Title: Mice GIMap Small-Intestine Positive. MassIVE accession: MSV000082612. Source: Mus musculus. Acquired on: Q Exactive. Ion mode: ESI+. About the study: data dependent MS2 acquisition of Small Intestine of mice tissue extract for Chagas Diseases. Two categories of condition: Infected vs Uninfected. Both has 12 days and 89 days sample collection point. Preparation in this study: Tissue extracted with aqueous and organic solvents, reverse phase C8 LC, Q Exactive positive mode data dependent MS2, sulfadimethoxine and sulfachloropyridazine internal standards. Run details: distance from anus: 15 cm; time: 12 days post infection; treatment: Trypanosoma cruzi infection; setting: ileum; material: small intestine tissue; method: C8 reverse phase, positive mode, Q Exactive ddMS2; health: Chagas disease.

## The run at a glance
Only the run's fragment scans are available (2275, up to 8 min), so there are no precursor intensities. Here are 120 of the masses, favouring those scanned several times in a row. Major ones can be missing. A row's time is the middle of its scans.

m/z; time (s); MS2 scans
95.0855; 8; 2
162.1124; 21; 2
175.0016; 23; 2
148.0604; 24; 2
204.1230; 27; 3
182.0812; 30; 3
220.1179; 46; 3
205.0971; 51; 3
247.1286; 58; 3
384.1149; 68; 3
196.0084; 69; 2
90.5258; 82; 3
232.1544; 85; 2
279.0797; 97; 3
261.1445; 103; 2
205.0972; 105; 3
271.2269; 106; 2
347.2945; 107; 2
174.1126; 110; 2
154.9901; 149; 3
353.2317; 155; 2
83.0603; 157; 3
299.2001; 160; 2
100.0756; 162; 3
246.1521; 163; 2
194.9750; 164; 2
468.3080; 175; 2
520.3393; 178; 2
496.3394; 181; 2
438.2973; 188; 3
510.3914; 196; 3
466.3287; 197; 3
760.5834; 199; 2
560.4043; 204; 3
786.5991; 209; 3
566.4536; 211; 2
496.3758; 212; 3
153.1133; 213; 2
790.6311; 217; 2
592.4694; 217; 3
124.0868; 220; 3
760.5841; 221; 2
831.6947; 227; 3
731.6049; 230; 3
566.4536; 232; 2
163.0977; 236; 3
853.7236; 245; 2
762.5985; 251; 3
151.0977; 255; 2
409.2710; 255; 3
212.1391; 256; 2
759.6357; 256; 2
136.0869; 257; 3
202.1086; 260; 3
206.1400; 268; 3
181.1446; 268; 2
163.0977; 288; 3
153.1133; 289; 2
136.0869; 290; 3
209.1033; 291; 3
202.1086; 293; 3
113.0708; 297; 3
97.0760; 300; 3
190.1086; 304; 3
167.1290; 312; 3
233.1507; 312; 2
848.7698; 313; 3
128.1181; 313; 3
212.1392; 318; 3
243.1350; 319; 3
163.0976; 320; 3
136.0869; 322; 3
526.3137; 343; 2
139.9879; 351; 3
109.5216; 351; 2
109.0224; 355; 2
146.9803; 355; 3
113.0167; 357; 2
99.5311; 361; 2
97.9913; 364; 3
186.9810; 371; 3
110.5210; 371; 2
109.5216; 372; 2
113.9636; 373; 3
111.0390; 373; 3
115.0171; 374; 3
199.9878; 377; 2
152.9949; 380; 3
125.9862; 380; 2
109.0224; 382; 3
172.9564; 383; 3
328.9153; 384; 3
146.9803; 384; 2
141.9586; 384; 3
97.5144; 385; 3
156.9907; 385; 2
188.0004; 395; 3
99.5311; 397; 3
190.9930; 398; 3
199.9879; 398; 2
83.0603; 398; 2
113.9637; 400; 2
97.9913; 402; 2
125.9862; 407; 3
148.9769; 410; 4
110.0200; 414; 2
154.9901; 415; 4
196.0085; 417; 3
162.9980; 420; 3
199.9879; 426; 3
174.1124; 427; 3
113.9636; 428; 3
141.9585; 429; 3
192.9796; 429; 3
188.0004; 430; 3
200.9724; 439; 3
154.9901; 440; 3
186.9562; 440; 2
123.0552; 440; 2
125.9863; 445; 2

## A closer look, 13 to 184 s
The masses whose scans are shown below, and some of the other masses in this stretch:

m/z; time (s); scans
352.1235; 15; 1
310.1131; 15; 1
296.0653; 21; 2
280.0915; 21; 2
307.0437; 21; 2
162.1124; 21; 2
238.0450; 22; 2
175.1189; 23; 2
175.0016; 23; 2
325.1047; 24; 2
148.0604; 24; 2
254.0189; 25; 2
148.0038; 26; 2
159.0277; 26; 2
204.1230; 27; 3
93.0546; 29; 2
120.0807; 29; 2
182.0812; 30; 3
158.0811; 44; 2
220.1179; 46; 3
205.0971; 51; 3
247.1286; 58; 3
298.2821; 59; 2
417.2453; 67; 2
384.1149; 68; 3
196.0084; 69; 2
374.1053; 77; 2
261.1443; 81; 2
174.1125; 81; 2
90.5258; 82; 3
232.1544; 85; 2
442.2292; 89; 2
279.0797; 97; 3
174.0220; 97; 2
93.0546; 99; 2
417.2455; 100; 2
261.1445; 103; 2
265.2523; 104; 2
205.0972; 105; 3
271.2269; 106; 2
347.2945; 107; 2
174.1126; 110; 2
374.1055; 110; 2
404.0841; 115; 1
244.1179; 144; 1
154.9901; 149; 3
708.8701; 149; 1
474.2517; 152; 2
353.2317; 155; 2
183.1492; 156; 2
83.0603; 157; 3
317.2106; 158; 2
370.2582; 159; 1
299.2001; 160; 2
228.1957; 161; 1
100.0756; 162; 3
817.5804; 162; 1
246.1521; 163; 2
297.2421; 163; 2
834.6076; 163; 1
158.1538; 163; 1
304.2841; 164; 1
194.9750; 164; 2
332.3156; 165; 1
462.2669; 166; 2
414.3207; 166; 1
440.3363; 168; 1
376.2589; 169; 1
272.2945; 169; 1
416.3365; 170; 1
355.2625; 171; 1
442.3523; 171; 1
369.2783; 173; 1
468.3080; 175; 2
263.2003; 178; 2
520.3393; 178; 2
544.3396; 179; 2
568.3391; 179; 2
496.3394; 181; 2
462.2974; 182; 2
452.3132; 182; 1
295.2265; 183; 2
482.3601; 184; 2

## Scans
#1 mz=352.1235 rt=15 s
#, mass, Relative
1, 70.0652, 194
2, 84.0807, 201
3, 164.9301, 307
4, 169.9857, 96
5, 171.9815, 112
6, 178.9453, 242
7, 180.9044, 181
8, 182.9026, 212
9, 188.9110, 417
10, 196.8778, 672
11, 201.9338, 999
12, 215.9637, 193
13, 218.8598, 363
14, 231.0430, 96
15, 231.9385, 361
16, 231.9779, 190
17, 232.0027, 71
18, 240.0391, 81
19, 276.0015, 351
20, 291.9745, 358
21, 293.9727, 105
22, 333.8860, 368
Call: Ion formula C13H22NO10+; adduct and structure open. This scan alone may not settle the call. Much of the strong signal is not assigned to this ion.

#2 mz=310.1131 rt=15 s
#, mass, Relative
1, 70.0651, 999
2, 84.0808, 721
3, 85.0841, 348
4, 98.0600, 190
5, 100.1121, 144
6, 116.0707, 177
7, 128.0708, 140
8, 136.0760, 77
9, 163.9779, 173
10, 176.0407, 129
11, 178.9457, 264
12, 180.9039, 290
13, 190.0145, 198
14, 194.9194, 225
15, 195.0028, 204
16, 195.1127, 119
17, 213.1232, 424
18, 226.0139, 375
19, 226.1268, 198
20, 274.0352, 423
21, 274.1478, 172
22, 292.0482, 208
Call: Ion formula C11H20NO9+; adduct and structure open. This scan alone may not settle the call.

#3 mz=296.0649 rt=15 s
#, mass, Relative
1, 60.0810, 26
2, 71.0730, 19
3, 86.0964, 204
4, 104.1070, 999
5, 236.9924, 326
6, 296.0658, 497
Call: Fragments: 236.9924 C5H11KO6P+, 104.1070 C5H14NO+, 86.0964 C5H12N+. [M+K]+ of C8H20NO6P, probably Glycero-3-phosphocholine, C[N+](C)(C)CCOP(=O)([O-])OCC(O)CO.
Structure candidates for C8H20NO6P [M+K]+, most likely first: Glycero-3-phosphocholine, C[N+](C)(C)CCOP(=O)([O-])OCC(O)CO: 87% | not listed: 13%

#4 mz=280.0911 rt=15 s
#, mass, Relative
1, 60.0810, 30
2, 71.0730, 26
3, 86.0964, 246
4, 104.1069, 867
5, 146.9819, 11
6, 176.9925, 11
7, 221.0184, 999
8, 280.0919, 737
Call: Comes out with scan 3, and together they fit one molecule, C8H20NO6P, as [M+K]+ there and [M+Na]+ here. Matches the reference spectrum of Glycero-3-phosphocholine. Formula C8H20NO6P, ion [M+Na]+, structure C[N+](C)(C)CCOP(=O)([O-])OCC(O)CO.

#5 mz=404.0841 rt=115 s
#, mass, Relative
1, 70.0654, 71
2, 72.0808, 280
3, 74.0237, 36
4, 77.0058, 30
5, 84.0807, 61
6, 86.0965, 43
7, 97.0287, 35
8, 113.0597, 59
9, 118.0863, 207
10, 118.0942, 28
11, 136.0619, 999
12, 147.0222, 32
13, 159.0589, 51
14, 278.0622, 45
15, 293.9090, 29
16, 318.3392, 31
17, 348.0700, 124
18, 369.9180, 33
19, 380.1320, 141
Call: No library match. Formula candidates: C17H18N5O3S2+ 0.51. The first would be C17H17N5O3S2 as [M+H]+. Under C17H18N5O3S2+: assigned ions: 136.0619 C5H6N5+, 72.0808 C4H10N+.

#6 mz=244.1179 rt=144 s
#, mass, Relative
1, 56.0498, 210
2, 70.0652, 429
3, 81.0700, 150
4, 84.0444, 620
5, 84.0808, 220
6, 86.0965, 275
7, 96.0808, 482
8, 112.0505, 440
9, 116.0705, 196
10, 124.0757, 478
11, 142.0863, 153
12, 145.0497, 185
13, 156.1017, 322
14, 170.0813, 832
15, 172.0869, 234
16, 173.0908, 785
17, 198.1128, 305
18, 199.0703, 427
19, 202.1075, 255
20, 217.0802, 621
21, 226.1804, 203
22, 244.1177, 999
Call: Tentative composition C11H18NO5+.
Structure candidates for C11H17NO5 [M+H]+, most likely first: CC(C)C(NC(=O)CC=CCC(=O)O)C(=O)O (in silico): 10% | 2-(3-methylbut-2-enoylamino)hexanedioic acid, CC(C)=CC(=O)NC(CCCC(=O)O)C(=O)O: 3% | not listed: 87%

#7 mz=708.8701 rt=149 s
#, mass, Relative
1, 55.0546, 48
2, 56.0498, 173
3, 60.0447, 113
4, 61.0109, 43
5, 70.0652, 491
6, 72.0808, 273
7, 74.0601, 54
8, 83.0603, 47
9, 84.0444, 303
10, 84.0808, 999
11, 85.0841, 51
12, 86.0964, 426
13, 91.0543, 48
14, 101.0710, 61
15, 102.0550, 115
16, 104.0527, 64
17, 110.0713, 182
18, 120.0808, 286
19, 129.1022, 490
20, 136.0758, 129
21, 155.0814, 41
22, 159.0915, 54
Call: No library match. Formula: undetermined. Fragments with one fitting formula: 129.1022 C6H13N2O+, 86.0964 C5H12N+, 84.0808 C5H10N+, 84.0444 C4H6NO+, 70.0652 C4H8N+.

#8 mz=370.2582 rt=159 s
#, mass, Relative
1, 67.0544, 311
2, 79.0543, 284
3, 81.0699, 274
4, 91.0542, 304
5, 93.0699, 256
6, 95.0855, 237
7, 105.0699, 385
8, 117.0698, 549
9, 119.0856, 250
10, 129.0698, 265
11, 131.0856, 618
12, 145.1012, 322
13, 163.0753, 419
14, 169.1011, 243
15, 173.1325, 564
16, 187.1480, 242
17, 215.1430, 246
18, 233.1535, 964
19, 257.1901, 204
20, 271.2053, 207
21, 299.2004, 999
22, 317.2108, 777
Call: [M+NH4]+ of C20H32O5: Prostaglandin E2, CCCCCC(O)C=CC1C(O)CC(=O)C1CC=CCCCC(=O)O, or an isomer much like it. Class: Fatty Acyls.
Structure candidates for C20H32O5 [M+NH4]+, most likely first: Prostaglandin E2, CCCCCC(O)C=CC1C(O)CC(=O)C1CC=CCCCC(=O)O: 34% | PGI2, CCCCCC(O)C=CC1C(O)CC2OC(=CCCCC(=O)O)CC21: 6% | CCCCCC=CCC(O)C=CC1C(=O)CC(O)C1CCCC(=O)O: 6% | CCCCC(O)CC=CC1C(O)CC(=O)C1CC=CCCCC(=O)O: 4% | CCCCCC(O)C=CC1C(O)CC2OCC(=CCCCC(=O)O)C21: 3% | not listed: 47%

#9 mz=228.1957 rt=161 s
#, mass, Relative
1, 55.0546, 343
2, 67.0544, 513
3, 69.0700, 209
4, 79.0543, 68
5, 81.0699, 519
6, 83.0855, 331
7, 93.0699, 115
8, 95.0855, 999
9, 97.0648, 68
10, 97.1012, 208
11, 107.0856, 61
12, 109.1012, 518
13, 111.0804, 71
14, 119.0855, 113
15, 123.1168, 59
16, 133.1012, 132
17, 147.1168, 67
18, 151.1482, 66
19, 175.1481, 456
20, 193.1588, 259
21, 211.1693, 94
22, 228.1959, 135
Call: Ion formula C13H26NO2+; adduct and structure open.

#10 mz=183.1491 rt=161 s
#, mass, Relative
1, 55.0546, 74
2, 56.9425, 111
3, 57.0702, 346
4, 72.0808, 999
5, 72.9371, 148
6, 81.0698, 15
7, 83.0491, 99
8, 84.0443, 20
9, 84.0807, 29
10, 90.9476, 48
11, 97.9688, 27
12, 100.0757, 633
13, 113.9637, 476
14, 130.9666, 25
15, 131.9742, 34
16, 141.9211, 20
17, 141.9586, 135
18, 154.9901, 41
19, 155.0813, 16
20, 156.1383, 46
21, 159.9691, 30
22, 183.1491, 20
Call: Ion formula C10H19N2O+; adduct and structure open.

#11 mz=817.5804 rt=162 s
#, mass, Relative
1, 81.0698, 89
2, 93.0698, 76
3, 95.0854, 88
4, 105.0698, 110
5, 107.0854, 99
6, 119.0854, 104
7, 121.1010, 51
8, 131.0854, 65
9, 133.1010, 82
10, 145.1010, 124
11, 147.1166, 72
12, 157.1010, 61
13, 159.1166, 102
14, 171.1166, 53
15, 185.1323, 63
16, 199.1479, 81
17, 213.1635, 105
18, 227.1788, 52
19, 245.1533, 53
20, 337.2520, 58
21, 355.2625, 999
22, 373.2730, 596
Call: Ion formula C48H81O10+; adduct and structure open.

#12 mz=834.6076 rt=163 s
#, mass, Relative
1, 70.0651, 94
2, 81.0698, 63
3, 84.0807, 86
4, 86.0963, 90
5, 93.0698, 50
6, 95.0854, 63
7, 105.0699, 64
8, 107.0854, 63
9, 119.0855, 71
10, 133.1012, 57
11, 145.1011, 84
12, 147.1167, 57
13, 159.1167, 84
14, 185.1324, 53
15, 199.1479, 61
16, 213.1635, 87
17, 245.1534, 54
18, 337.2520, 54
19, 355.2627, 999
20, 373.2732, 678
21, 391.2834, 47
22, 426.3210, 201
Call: Tentatively cholic acid, CC(CCC(=O)O)C1CCC2C3C(O)CC4CC(O)CCC4(C)C3CC(O)C12C (C24H40O5, [2M+NH4]+). Another ion of the same compound would help confirm this.

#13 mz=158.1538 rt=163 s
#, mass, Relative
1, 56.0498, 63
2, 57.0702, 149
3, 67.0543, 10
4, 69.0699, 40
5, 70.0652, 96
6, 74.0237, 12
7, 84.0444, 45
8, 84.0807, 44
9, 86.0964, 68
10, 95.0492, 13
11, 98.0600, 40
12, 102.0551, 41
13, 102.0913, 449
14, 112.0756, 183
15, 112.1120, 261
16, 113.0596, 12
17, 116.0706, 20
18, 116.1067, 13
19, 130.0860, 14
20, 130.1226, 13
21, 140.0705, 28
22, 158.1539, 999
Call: Likely formula C9H19NO ([M+H]+, ion C9H20NO+).
Structure candidates for C9H19NO [M+H]+, most likely first: N,N-dibutylformamide, CCCCN(C=O)CCCC: 12% | N-(2-methylpropyl)pentanamide, CCCCC(=O)NCC(C)C: 4% | not listed: 84%

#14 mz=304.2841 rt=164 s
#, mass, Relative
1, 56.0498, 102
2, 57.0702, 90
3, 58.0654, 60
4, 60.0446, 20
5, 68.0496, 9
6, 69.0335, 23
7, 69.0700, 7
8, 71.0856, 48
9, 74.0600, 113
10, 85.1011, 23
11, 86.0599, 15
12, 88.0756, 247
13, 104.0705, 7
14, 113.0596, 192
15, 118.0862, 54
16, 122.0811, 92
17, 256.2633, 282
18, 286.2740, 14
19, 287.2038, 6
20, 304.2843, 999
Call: Ion formula C17H38NO3+; adduct and structure open.

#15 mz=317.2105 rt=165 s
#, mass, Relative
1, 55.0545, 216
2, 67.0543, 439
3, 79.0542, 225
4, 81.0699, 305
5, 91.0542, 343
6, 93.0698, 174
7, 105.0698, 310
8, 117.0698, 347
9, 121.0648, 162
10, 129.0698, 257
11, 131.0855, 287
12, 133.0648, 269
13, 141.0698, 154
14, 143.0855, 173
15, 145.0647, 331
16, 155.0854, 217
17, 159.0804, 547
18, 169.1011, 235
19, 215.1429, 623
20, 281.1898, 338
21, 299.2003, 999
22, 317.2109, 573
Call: Elutes with scan 8, and the two masses fit one molecule, C20H32O5, as [M+NH4]+ there and [M+H-2H2O]+ here. That would make the ion C20H29O3+.

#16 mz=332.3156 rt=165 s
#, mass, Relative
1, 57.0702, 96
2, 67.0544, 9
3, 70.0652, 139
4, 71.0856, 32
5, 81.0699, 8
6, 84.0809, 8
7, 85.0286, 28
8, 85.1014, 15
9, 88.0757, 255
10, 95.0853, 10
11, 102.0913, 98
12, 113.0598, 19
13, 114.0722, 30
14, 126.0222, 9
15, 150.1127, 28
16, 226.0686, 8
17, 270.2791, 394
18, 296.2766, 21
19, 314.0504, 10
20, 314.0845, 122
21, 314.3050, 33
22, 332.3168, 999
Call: Ion formula C19H42NO3+; adduct and structure open. Class: Organonitrogen compounds.

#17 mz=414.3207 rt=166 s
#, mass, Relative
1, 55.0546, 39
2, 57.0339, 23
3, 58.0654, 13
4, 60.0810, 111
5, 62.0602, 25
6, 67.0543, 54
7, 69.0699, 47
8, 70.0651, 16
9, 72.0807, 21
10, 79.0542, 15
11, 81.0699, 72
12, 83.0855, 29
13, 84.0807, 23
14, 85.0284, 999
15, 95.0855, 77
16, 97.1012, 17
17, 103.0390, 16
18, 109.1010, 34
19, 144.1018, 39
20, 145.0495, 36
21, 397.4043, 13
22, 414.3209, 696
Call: Assigned ions: 95.0855 C7H11+, 85.0284 C4H5O2+, 81.0699 C6H9+, 69.0699 C5H9+, 67.0543 C5H7+, 60.0810 C3H10N+. CAR 16:1;O, C23H43NO5, [M+H]+; acylcarnitine by its class-specific fragments.

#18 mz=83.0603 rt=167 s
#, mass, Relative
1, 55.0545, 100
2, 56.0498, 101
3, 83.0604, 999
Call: Likely formula C4H6N2 ([M+H]+, ion C4H7N2+).
Structure candidates for C4H6N2 [M+H]+, most likely first: Fomepizole, Cc1cn[nH]c1: 31% | 4-methylimidazole, Cc1cnc[nH]1: 5% | N-methylpyrazole, Cn1cccn1: 4% | 5-methyl-1H-pyrazole, Cc1ccn[nH]1: 3% | 1-Methylimidazole, Cn1ccnc1: 3% | not listed: 54%

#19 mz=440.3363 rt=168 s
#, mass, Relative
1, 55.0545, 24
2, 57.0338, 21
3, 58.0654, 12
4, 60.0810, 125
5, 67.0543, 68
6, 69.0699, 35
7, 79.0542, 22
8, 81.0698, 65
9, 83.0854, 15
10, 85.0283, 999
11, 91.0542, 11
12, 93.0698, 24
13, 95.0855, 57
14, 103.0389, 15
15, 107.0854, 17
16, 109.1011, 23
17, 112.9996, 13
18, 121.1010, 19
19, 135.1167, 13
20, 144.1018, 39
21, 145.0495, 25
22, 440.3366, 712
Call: Assigned product ions: 85.0283 C4H5O2+, 67.0543 C5H7+, 60.0810 C3H10N+. [M+H]+ of CAR 18:2;O, C25H45NO5 (rule-based lipid annotation). The places of the oxygens and of any double bond are not determined.

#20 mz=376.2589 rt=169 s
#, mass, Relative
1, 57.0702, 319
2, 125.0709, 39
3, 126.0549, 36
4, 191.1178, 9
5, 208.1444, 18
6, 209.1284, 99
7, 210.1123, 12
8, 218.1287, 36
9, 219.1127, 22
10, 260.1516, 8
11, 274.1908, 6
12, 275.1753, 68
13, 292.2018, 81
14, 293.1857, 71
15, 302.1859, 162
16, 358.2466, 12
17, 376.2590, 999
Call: Fragments: 302.1859 C17H24N3O2+, 293.1857 C16H25N2O3+, 292.2018 C16H26N3O2+, 275.1753 C16H23N2O2+, 209.1284 C11H17N2O2+, 57.0702 C4H9+. Ion formula C21H34N3O3+; adduct and structure open. Class: Benzene and substituted derivatives.

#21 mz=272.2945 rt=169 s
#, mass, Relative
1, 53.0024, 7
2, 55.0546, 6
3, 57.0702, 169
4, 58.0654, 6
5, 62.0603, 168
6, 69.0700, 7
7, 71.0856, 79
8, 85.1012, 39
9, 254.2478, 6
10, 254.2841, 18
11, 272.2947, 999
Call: Peaks explained: 71.0856 C5H11+, 62.0603 C2H8NO+, 57.0702 C4H9+. Likely formula C17H37NO ([M+H]+, ion C17H38NO+).
Structure candidates for C17H37NO [M+H]+, most likely first: CCCCCCCCCCCCCC(C)NCCO (in silico): 12% | 2-pentadecoxyethanamine, CCCCCCCCCCCCCCCOCCN: 10% | not listed: 78%

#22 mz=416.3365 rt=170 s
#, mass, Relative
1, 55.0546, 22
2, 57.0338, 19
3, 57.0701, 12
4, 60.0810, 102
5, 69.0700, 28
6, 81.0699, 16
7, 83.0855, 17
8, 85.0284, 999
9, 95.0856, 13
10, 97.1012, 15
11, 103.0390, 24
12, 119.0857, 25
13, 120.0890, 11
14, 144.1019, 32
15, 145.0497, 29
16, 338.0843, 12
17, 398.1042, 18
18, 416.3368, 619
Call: CAR 16:0;O, C23H45NO5, [M+H]+; acylcarnitine by its class-specific fragments.

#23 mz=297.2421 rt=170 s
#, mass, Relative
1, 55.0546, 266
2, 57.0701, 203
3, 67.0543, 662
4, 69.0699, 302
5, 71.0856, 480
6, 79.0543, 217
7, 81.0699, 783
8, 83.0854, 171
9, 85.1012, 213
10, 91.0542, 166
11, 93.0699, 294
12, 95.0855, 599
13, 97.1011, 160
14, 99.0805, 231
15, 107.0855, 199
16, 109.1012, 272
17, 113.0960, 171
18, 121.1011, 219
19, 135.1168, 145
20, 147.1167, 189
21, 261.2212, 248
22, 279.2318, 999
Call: Ion formula C18H33O3+; adduct and structure open.

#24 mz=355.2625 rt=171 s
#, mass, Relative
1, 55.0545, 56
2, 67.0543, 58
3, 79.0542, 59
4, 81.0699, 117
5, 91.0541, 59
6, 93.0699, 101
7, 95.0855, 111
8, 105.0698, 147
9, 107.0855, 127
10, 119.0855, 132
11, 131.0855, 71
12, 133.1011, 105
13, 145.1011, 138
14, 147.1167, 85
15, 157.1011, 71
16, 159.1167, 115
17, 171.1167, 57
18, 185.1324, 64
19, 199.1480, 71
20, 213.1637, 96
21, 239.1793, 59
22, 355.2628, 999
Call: Ion formula C24H35O2+; adduct and structure open. Class: Steroids and steroid derivatives.

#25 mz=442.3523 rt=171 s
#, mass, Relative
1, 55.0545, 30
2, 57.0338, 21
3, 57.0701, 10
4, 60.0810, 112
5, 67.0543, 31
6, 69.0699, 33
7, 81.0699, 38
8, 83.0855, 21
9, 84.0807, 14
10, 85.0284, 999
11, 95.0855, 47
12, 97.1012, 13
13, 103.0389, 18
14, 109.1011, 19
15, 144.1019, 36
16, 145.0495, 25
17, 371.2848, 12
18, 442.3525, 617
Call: [M+H]+ of CAR 18:1;O, C25H47NO5 (rule-based lipid annotation).

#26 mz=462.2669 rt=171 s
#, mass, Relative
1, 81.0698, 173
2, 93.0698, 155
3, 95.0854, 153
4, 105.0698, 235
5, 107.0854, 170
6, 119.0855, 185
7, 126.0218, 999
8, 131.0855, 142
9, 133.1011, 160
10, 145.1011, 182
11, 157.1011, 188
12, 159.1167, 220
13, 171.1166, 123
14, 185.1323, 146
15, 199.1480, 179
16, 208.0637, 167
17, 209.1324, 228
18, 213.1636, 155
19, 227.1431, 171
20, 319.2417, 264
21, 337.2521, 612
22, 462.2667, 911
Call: Assigned product ions: 337.2521 C24H33O+, 319.2417 C24H31+, 126.0218 C2H8NO3S+, 105.0698 C8H9+. Level 3: related to the [M+H-2H2O]+ ion of Taurocholic acid, CC(CCC(=O)NCCS(=O)(=O)O)C1CCC2C3C(O)CC4CC(O)CCC4(C)C3CC(O)C12C, with -H2O (-18.0106 Da). That gives C26H40NO4S+.

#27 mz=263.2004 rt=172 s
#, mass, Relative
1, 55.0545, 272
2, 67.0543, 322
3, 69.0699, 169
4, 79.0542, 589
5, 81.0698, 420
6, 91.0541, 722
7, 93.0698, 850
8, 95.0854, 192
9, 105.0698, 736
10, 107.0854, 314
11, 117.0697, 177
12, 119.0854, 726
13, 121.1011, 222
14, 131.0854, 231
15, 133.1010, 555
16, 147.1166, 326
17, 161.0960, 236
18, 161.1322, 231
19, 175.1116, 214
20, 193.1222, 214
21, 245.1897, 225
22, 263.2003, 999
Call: Ion formula C17H27O2+; adduct and structure open.

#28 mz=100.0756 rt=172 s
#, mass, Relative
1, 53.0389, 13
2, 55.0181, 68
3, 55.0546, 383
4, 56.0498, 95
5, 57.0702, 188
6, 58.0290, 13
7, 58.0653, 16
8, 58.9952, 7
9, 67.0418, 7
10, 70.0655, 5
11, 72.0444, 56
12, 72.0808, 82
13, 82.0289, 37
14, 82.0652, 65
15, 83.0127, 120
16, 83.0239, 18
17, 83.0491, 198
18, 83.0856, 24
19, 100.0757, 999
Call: Ion formula C5H10NO+; adduct and structure open.

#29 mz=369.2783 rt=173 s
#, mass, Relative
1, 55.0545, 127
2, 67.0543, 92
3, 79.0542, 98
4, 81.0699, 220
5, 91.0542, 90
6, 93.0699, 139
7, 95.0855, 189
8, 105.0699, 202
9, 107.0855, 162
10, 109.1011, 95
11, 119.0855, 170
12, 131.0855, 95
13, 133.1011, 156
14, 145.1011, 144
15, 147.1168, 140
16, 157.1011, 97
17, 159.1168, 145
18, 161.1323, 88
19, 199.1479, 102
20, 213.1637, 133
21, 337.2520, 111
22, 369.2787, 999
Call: Assigned product ions: 133.1011 C10H13+, 119.0855 C9H11+, 107.0855 C8H11+, 105.0699 C8H9+, 95.0855 C7H11+, 81.0699 C6H9+. Ion formula C25H37O2+; adduct and structure open. Class: Steroids and steroid derivatives.

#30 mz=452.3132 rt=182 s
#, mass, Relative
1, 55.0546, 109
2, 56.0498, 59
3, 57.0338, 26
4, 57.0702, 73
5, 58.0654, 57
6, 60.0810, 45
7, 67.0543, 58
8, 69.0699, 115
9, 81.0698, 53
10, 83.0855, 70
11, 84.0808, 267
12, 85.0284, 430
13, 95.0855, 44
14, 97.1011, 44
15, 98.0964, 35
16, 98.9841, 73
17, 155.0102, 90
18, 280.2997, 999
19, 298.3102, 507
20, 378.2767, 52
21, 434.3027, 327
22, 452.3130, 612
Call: Fragment formulas: 298.3102 C19H40NO+, 280.2997 C19H38N+. A weak lead: LPE O-17:1, C22H46NO6P, [M+H]+.

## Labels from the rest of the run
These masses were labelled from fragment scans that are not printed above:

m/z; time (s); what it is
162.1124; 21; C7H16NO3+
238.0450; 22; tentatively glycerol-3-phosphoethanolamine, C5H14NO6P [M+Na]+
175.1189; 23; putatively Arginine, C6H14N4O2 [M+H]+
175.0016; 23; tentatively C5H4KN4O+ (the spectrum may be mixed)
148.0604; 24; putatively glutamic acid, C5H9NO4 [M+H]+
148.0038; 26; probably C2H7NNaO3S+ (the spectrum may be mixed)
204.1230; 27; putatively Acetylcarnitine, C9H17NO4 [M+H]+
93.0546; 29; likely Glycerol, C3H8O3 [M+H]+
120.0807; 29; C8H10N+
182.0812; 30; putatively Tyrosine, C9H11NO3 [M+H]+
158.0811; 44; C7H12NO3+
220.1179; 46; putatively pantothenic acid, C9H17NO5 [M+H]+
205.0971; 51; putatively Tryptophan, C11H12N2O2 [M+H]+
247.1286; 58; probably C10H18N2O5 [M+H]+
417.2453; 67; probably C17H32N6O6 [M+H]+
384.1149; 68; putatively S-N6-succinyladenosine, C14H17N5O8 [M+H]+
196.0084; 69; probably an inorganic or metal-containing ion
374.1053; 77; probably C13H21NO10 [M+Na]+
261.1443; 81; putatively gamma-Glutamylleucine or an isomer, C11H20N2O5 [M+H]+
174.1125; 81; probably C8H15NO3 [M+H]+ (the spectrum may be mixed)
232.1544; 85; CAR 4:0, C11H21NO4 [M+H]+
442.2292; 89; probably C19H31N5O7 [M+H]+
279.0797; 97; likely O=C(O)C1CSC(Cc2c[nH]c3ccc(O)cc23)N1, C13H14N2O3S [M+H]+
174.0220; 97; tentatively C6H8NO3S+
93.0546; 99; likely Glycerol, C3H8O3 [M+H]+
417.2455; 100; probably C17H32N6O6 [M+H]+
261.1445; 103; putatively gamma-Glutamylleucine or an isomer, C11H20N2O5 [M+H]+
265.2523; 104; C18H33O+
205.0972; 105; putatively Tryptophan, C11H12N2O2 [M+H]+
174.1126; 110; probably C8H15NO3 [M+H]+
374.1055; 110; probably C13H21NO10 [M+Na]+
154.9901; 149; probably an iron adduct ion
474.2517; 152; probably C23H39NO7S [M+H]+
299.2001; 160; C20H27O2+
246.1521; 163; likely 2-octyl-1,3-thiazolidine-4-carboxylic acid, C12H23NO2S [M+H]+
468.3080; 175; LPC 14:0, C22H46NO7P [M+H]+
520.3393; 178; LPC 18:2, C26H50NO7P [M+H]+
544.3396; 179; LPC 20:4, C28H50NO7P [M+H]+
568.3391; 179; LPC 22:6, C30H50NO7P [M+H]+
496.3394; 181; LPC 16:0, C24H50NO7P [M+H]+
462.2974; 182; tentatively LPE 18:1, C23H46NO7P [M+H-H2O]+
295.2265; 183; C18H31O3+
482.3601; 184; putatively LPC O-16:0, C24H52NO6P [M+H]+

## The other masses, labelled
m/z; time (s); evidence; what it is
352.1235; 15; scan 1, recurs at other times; probably C13H22NO10+ (the spectrum may be mixed) (perhaps background, or a peak's tail)
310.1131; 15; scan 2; probably C11H20NO9+
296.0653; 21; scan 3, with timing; probably [M+K]+ of the molecule that gives 280.0915 (putatively Glycero-3-phosphocholine)
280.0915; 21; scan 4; putatively Glycero-3-phosphocholine, C8H20NO6P [M+Na]+
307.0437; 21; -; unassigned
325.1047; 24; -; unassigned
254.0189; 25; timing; probably [M+K]+ of the molecule that gives 238.0450 (tentatively glycerol-3-phosphoethanolamine)
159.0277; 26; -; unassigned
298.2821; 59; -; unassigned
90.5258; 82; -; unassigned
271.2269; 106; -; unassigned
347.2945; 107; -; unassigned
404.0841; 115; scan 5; unassigned
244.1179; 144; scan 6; tentatively C11H18NO5+
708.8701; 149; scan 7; unassigned
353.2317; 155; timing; probably [M+H]+ of the molecule that gives 370.2582 (Prostaglandin E2 or an isomer)
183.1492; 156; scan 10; C10H19N2O+
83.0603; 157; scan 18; probably C4H6N2 [M+H]+
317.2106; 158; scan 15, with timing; probably [M+H-2H2O]+ of the molecule that gives 370.2582 (Prostaglandin E2 or an isomer)
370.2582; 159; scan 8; Prostaglandin E2 or an isomer, C20H32O5 [M+NH4]+
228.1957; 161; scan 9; C13H26NO2+
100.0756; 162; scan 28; C5H10NO+
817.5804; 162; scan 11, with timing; probably [2M+H]+ of the molecule that gives 834.6076 (tentatively cholic acid)
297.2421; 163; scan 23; C18H33O3+
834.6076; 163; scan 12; tentatively cholic acid, C24H40O5 [2M+NH4]+
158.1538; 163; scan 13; probably C9H19NO [M+H]+
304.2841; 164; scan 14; C17H38NO3+
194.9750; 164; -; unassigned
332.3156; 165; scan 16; C19H42NO3+
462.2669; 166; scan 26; C26H40NO4S+
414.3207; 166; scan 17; CAR 16:1;O, C23H43NO5 [M+H]+
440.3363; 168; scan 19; CAR 18:2;O, C25H45NO5 [M+H]+
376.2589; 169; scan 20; C21H34N3O3+
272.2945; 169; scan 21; probably C17H37NO [M+H]+
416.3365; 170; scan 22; CAR 16:0;O, C23H45NO5 [M+H]+
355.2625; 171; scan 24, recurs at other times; C24H35O2+ (perhaps background, or a peak's tail)
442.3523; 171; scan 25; CAR 18:1;O, C25H47NO5 [M+H]+
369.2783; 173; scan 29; C25H37O2+
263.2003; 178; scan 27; C17H27O2+
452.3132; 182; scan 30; tentatively LPE O-17:1, C22H46NO6P [M+H]+

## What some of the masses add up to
- At 21 s, 2 masses probably come from one molecule, putatively Glycero-3-phosphocholine (C8H20NO6P): 280.0915 [M+Na]+ and 296.0653 [M+K]+.
- At 22 s, 2 masses probably come from one molecule, tentatively glycerol-3-phosphoethanolamine (C5H14NO6P): 238.0450 [M+Na]+ and 254.0189 [M+K]+.
- At 159 s, 3 masses probably come from one molecule, Prostaglandin E2 or an isomer (C20H32O5): 370.2582 [M+NH4]+, 353.2317 [M+H]+ and 317.2106 [M+H-2H2O]+.
- At 163 s, 2 masses probably come from one molecule, tentatively cholic acid (C24H40O5): 834.6076 [2M+NH4]+ and 817.5804 [2M+H]+.